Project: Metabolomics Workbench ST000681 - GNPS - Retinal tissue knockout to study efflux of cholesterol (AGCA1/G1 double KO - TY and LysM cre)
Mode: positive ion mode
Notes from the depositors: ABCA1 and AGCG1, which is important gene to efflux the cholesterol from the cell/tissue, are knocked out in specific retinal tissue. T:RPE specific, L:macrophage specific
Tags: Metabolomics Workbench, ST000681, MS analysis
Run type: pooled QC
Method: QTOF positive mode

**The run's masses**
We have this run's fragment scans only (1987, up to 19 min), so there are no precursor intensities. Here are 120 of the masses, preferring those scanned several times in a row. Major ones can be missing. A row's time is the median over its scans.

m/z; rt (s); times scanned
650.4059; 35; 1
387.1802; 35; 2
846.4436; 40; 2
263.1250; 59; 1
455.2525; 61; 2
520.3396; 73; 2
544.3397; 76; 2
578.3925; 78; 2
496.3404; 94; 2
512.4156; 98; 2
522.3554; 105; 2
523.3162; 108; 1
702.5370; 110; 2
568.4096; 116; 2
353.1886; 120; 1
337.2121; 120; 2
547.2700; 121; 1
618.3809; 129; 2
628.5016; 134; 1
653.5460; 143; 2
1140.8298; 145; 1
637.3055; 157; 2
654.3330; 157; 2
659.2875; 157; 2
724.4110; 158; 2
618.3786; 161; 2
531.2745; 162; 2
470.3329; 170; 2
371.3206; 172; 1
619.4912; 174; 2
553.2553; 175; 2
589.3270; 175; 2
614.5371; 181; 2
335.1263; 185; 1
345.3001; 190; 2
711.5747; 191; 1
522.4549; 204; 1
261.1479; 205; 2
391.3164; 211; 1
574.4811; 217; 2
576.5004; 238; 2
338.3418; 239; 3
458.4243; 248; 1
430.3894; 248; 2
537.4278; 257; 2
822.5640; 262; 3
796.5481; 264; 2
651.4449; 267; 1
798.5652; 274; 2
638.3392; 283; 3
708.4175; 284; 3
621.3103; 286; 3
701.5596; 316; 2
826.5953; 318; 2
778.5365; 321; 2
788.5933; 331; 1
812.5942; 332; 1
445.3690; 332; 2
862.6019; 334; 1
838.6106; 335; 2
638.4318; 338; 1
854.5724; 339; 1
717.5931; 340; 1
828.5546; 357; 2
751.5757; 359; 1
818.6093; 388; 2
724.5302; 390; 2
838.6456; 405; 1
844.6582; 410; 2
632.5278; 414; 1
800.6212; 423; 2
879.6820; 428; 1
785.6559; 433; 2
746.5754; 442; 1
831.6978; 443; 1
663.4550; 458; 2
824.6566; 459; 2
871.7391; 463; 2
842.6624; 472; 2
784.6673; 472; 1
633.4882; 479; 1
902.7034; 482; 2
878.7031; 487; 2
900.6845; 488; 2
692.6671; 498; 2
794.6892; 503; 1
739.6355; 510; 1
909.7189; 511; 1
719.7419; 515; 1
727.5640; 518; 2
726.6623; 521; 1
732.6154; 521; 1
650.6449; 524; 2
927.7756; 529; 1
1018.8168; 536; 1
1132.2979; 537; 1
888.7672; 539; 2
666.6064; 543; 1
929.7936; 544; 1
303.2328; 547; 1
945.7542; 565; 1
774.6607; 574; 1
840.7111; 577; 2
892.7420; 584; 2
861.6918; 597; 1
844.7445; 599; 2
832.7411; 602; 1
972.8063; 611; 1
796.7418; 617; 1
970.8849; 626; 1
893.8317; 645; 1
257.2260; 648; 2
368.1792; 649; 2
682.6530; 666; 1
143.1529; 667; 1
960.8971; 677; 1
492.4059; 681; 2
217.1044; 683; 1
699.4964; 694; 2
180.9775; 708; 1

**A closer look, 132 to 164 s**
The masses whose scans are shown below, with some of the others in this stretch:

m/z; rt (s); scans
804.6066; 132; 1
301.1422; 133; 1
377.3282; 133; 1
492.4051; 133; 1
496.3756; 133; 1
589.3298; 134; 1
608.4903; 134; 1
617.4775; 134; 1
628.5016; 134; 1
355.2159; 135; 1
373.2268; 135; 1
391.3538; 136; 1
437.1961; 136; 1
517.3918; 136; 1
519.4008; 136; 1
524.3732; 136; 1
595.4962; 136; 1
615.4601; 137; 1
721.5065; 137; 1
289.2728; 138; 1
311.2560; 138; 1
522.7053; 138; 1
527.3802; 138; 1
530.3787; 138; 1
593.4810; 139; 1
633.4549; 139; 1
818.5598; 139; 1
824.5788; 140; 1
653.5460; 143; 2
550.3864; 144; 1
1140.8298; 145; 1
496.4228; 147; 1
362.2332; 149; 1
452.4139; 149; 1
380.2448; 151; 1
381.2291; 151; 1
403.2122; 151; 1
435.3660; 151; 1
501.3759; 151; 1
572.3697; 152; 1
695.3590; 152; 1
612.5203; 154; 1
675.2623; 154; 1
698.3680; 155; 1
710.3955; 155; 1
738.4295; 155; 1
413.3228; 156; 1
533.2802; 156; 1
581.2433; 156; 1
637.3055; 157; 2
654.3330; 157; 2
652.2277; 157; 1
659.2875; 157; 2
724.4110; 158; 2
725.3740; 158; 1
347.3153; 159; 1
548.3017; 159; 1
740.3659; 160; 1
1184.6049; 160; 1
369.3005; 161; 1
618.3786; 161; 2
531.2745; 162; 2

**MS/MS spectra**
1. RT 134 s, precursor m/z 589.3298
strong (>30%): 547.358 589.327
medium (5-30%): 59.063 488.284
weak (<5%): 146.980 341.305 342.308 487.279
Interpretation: Ion formula probably C35H45N2O6+. Another ion of the same compound would help confirm this.

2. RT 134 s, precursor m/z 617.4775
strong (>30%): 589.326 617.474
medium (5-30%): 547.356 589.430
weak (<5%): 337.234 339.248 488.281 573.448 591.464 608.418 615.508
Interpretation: Ion formula probably C36H66NaO6+. Another ion of the same compound would help confirm this.

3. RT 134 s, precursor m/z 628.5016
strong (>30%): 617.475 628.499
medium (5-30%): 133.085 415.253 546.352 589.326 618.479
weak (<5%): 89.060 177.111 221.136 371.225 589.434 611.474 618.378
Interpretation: Ion C32H70NO10+, likely [M+NH4]+ of C32H66O10; structure open.

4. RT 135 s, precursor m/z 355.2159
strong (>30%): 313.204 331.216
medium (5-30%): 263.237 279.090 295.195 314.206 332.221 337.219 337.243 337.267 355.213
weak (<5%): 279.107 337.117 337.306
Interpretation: Neutral losses: C2H2O to 313.204, C2H4O2 to 295.195.

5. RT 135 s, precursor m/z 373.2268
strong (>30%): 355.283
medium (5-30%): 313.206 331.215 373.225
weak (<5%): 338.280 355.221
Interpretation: Neutral losses: C2H2O to 331.215, C2H4O2 to 313.206.

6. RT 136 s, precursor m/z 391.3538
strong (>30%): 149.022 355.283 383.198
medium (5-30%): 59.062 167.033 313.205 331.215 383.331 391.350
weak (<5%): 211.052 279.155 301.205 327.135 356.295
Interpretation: Composition C21H47N2O4+; not identified further. Another ion of the same compound would help confirm this. Some main peaks are unassigned, so the spectrum may be mixed.

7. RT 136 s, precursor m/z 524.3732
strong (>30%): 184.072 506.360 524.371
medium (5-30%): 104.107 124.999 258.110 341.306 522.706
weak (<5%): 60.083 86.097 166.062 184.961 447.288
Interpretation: Lipid: LPC 18:0 (C26H54NO7P, [M+H]+). The spectrum gives chain length, not branching or attachment site.
Peak assignments:
- 86.097 = C5H12N+
- 104.107 = C5H14NO+
- 124.999 = C2H6O4P+
- 184.072 = C5H15NO4P+
- 341.306 = C21H41O3+
- 447.288 = C23H44O6P+
- 506.360 = C26H53NO6P+ loss of H2O
- 524.371 = C26H55NO7P+ (precursor)

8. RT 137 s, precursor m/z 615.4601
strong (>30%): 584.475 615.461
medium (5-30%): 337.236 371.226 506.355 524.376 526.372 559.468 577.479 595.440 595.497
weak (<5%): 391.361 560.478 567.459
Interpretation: Ion formula probably C36H64NaO6+. Another ion of the same compound would help confirm this. Some main peaks are unassigned, so the spectrum may be mixed.

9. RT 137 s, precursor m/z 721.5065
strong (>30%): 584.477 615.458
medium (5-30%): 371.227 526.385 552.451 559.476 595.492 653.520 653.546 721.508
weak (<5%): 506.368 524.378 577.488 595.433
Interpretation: Ion formula probably C36H74NaO12+. Another ion of the same compound would help confirm this. Some main peaks are unassigned, so the spectrum may be mixed.

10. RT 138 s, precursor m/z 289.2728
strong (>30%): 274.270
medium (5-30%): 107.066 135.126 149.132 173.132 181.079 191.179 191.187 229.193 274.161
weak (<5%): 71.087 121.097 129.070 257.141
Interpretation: Unassigned.

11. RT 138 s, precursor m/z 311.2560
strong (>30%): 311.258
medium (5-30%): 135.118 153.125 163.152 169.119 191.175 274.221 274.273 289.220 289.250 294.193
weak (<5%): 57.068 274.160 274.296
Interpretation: Composition C17H36NaO3+; not identified further. Another ion of the same compound would help confirm this.

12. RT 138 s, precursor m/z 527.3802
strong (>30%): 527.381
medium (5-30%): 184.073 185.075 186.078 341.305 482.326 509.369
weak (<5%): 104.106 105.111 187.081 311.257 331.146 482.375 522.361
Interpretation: Candidate ion formulas, none certain: C25H56N2O7P+ 0.11. Neutral losses: H2O to 509.369. Low-mass fragments fit 104.106 C5H14NO+.

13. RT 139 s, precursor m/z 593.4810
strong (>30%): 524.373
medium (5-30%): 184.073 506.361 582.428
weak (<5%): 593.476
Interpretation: Ion formula probably C36H65O6+. Another ion of the same compound would help confirm this. Some main peaks are unassigned, so the spectrum may be mixed.

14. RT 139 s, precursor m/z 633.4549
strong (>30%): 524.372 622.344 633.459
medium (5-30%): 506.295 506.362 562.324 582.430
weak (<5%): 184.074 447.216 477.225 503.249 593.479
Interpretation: Elutes with scan 3, and the two masses fit one molecule, C32H66O10, as [M+NH4]+ there and [M+Na]+ here. The ion is then C32H66NaO10+.

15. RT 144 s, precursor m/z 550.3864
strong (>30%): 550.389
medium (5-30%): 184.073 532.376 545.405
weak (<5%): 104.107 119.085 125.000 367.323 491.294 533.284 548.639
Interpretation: Fragments are those of a lysophosphatidylcholine. Mass fits LPC 20:1, C28H56NO7P, as [M+H]+.
Peak assignments:
- 104.107 = C5H14NO+
- 184.073 = C5H15NO4P+
- 532.376 = C28H55NO6P+ loss of H2O
- 550.389 = C28H57NO7P+ (precursor)

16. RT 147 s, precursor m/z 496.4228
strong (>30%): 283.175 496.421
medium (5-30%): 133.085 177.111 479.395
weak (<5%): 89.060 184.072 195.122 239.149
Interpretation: Ion C26H58NO7+, likely [M+NH4]+ of C26H54O7; structure open. Class: Organooxygen compounds.
Peak assignments:
- 283.175 = C12H27O7+
- 479.395 = C26H55O7+ loss of NH3
- 496.421 = C26H58NO7+ (precursor)

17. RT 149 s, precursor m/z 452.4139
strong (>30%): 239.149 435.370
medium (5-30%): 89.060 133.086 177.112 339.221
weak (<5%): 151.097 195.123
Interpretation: Candidate ion formulas, none certain: C28H54NO3+ 0.44. Low-mass fragments fit 89.060 C4H9O2+.

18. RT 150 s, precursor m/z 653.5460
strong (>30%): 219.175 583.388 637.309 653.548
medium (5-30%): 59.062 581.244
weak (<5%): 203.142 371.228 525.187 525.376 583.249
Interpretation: Ion formula probably C38H73N2O6+. Another ion of the same compound would help confirm this.

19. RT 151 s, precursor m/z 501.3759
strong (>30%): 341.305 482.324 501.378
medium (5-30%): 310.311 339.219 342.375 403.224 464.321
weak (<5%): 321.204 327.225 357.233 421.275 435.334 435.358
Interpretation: Appears at about the same time as scan 16, and together they fit one molecule, C26H54O7, as [M+NH4]+ there and [M+Na]+ here. That would make the ion C26H54NaO7+.

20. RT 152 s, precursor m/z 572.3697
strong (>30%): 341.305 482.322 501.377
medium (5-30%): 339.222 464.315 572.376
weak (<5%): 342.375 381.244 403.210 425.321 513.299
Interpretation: Ion formula probably C28H56NNaO7P+. Another ion of the same compound would help confirm this.

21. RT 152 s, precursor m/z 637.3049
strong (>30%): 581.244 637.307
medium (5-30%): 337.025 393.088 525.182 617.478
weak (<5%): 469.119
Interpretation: Ion formula probably C33H51O8P2+. Another ion of the same compound would help confirm this.
Peak assignments:
- 393.088 = C15H23O8P2+
- 469.119 = C21H27O8P2+
- 525.182 = C25H35O8P2+
- 581.244 = C29H43O8P2+ loss of C4H8
- 637.307 = C33H51O8P2+ (precursor)

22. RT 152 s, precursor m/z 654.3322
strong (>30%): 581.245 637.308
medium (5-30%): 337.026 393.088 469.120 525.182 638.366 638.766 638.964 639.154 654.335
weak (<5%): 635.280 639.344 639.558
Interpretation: Tentatively CC(C)(C)c1ccc(OP2(=O)OCC3(CO2)COP(=O)(Oc2ccc(C(C)(C)C)cc2C(C)(C)C)OC3)c(C(C)(C)C)c1 (C33H50O8P2, [M+NH4]+).
Peak assignments:
- 469.120 = C21H27O8P2+
- 525.182 = C25H35O8P2+
- 581.245 = C29H43O8P2+ loss of C4H11N
- 637.308 = C33H51O8P2+ loss of NH3
- 654.335 = C33H54NO8P2+ (precursor)
Chance of each structure for C33H50O8P2 [M+NH4]+:
- CC(C)(C)c1ccc(OP2(=O)OCC3(CO2)COP(=O)(Oc2ccc(C(C)(C)C)cc2C(C)(C)C)OC3)c(C(C)(C)C)c1 0.63
- something else 0.37

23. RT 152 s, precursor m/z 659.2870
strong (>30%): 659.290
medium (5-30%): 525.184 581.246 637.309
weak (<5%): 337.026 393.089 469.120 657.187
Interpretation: Appears at about the same time as scan 22, and together they fit one molecule, C33H50O8P2, as [M+NH4]+ there and [M+Na]+ here. The ion is then C33H50NaO8P2+.
Peak assignments:
- 469.120 = C21H27O8P2+
- 581.246 = C29H43O8P2+ loss of C4H7Na
- 659.290 = C33H50NaO8P2+ (precursor)
Chance of each structure for C33H50O8P2 [M+Na]+:
- CC(C)(C)c1ccc(OP2(=O)OCC3(CO2)COP(=O)(Oc2ccc(C(C)(C)C)cc2C(C)(C)C)OC3)c(C(C)(C)C)c1 0.48
- something else 0.52

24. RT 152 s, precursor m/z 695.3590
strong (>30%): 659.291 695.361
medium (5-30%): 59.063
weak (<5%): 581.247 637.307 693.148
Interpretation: Ion formula probably C35H57N2O8P2+. Another ion of the same compound would help confirm this.

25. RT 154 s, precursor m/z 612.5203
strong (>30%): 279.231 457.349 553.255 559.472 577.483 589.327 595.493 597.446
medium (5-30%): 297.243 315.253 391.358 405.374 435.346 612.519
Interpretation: Ion C36H70NO6+, likely [M+NH4]+ of C36H66O6; structure open.
Peak assignments:
- 279.231 = C18H31O2+
- 297.243 = C18H33O3+
- 315.253 = C18H35O4+
- 391.358 = C26H47O2+
- 405.374 = C27H49O2+
- 457.349 = C26H49O6+
- 559.472 = C36H63O4+ loss of 2 H2O + NH3
- 577.483 = C36H65O5+ loss of H2O + NH3
- 595.493 = C36H67O6+ loss of NH3
- 612.519 = C36H70NO6+ (precursor)

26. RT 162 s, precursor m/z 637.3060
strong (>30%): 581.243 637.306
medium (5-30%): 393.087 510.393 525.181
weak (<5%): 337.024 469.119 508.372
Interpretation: Comes out with scan 22, and the two masses fit one molecule, C33H50O8P2, as [M+NH4]+ there and [M+H]+ here. That would make the ion C33H51O8P2+.
Peak assignments:
- 393.087 = C15H23O8P2+
- 469.119 = C21H27O8P2+
- 525.181 = C25H35O8P2+
- 581.243 = C29H43O8P2+ loss of C4H8
- 637.306 = C33H51O8P2+ (precursor)

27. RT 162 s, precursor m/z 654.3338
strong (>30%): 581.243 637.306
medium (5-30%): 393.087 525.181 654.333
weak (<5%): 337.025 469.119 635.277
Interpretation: Tentatively CC(C)(C)c1ccc(OP2(=O)OCC3(CO2)COP(=O)(Oc2ccc(C(C)(C)C)cc2C(C)(C)C)OC3)c(C(C)(C)C)c1 (C33H50O8P2, [M+NH4]+).
Peak assignments:
- 393.087 = C15H23O8P2+
- 525.181 = C25H35O8P2+
- 581.243 = C29H43O8P2+ loss of C4H11N
- 637.306 = C33H51O8P2+ loss of NH3
- 654.333 = C33H54NO8P2+ (precursor)
Chance of each structure for C33H50O8P2 [M+NH4]+:
- CC(C)(C)c1ccc(OP2(=O)OCC3(CO2)COP(=O)(Oc2ccc(C(C)(C)C)cc2C(C)(C)C)OC3)c(C(C)(C)C)c1 0.63
- something else 0.37

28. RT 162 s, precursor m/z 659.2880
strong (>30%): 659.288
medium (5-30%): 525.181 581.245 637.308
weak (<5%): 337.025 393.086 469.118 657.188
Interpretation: Comes out with scan 22, and the two masses fit one molecule, C33H50O8P2, as [M+NH4]+ there and [M+Na]+ here. That would make the ion C33H50NaO8P2+.
Peak assignments:
- 581.245 = C29H43O8P2+ loss of C4H7Na
- 659.288 = C33H50NaO8P2+ (precursor)
Chance of each structure for C33H50O8P2 [M+Na]+:
- CC(C)(C)c1ccc(OP2(=O)OCC3(CO2)COP(=O)(Oc2ccc(C(C)(C)C)cc2C(C)(C)C)OC3)c(C(C)(C)C)c1 0.48
- something else 0.52

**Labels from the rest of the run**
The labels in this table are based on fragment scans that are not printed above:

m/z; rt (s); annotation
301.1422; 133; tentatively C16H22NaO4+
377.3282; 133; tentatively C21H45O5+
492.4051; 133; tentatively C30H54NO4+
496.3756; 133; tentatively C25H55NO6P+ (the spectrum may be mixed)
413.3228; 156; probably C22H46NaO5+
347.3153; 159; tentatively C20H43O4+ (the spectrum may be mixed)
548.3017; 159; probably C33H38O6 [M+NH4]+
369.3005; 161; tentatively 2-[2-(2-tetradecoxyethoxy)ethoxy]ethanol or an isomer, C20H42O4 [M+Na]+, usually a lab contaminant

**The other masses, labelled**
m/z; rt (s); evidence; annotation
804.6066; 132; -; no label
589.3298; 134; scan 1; tentatively C35H45N2O6+
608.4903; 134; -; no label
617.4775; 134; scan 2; tentatively C36H66NaO6+
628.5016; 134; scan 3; probably C32H66O10 [M+NH4]+
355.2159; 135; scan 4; no label
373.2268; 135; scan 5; no label
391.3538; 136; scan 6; probably C21H47N2O4+ (the spectrum may be mixed)
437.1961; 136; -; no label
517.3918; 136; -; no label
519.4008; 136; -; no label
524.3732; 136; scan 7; LPC 18:0, C26H54NO7P [M+H]+
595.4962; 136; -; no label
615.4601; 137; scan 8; tentatively C36H64NaO6+ (the spectrum may be mixed)
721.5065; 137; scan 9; tentatively C36H74NaO12+ (the spectrum may be mixed)
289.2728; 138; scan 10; no label
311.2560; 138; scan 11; probably C17H36NaO3+
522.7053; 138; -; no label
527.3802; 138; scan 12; no label
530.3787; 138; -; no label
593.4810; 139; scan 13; tentatively C36H65O6+ (the spectrum may be mixed)
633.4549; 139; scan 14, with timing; probably [M+Na]+ of the molecule that gives 628.5016 (C32H66O10)
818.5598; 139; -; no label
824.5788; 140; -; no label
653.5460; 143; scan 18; tentatively C38H73N2O6+
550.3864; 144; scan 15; LPC 20:1, C28H56NO7P [M+H]+
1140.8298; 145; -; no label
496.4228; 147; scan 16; probably C26H54O7 [M+NH4]+
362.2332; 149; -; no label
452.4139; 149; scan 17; no label
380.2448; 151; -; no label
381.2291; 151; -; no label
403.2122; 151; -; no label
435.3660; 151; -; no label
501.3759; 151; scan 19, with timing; probably [M+Na]+ of the molecule that gives 496.4228 (C26H54O7)
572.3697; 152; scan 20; tentatively C28H56NNaO7P+
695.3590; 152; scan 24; tentatively C35H57N2O8P2+
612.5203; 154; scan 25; probably C36H66O6 [M+NH4]+
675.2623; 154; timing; probably [M+K]+ of the molecule that gives 654.3330 (C33H50O8P2), usually a lab contaminant
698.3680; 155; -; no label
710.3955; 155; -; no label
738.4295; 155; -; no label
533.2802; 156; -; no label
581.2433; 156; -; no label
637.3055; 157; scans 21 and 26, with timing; probably [M+H]+ of the molecule that gives 654.3330 (C33H50O8P2), usually a lab contaminant
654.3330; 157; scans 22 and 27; tentatively CC(C)(C)c1ccc(OP2(=O)OCC3(CO2)COP(=O)(Oc2ccc(C(C)(C)C)cc2C(C)(C)C)OC3)c(C(C)(C)C)c1, C33H50O8P2 [M+NH4]+, usually a lab contaminant
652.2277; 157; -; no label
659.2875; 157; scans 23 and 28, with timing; probably [M+Na]+ of the molecule that gives 654.3330 (C33H50O8P2), usually a lab contaminant
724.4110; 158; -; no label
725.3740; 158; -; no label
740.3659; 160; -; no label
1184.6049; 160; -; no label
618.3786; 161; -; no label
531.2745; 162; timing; probably [M+H]+ of the molecule that gives 548.3017 (C33H38O6)

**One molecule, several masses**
- At 134 s, 2 masses probably come from one molecule, C32H66O10: 628.5016 [M+NH4]+ and 633.4549 [M+Na]+.
- At 147 s, 2 masses probably come from one molecule, C26H54O7: 496.4228 [M+NH4]+ and 501.3759 [M+Na]+.
- At 157 s, 4 masses probably come from one molecule, tentatively CC(C)(C)c1ccc(OP2(=O)OCC3(CO2)COP(=O)(Oc2ccc(C(C)(C)C)cc2C(C)(C)C)OC3)c(C(C)(C)C)c1 (C33H50O8P2), usually a lab contaminant: 654.3330 [M+NH4]+, 637.3055 [M+H]+, 659.2875 [M+Na]+ and 675.2623 [M+K]+.
- At 159 s, 2 masses probably come from one molecule, C33H38O6: 548.3017 [M+NH4]+ and 531.2745 [M+H]+.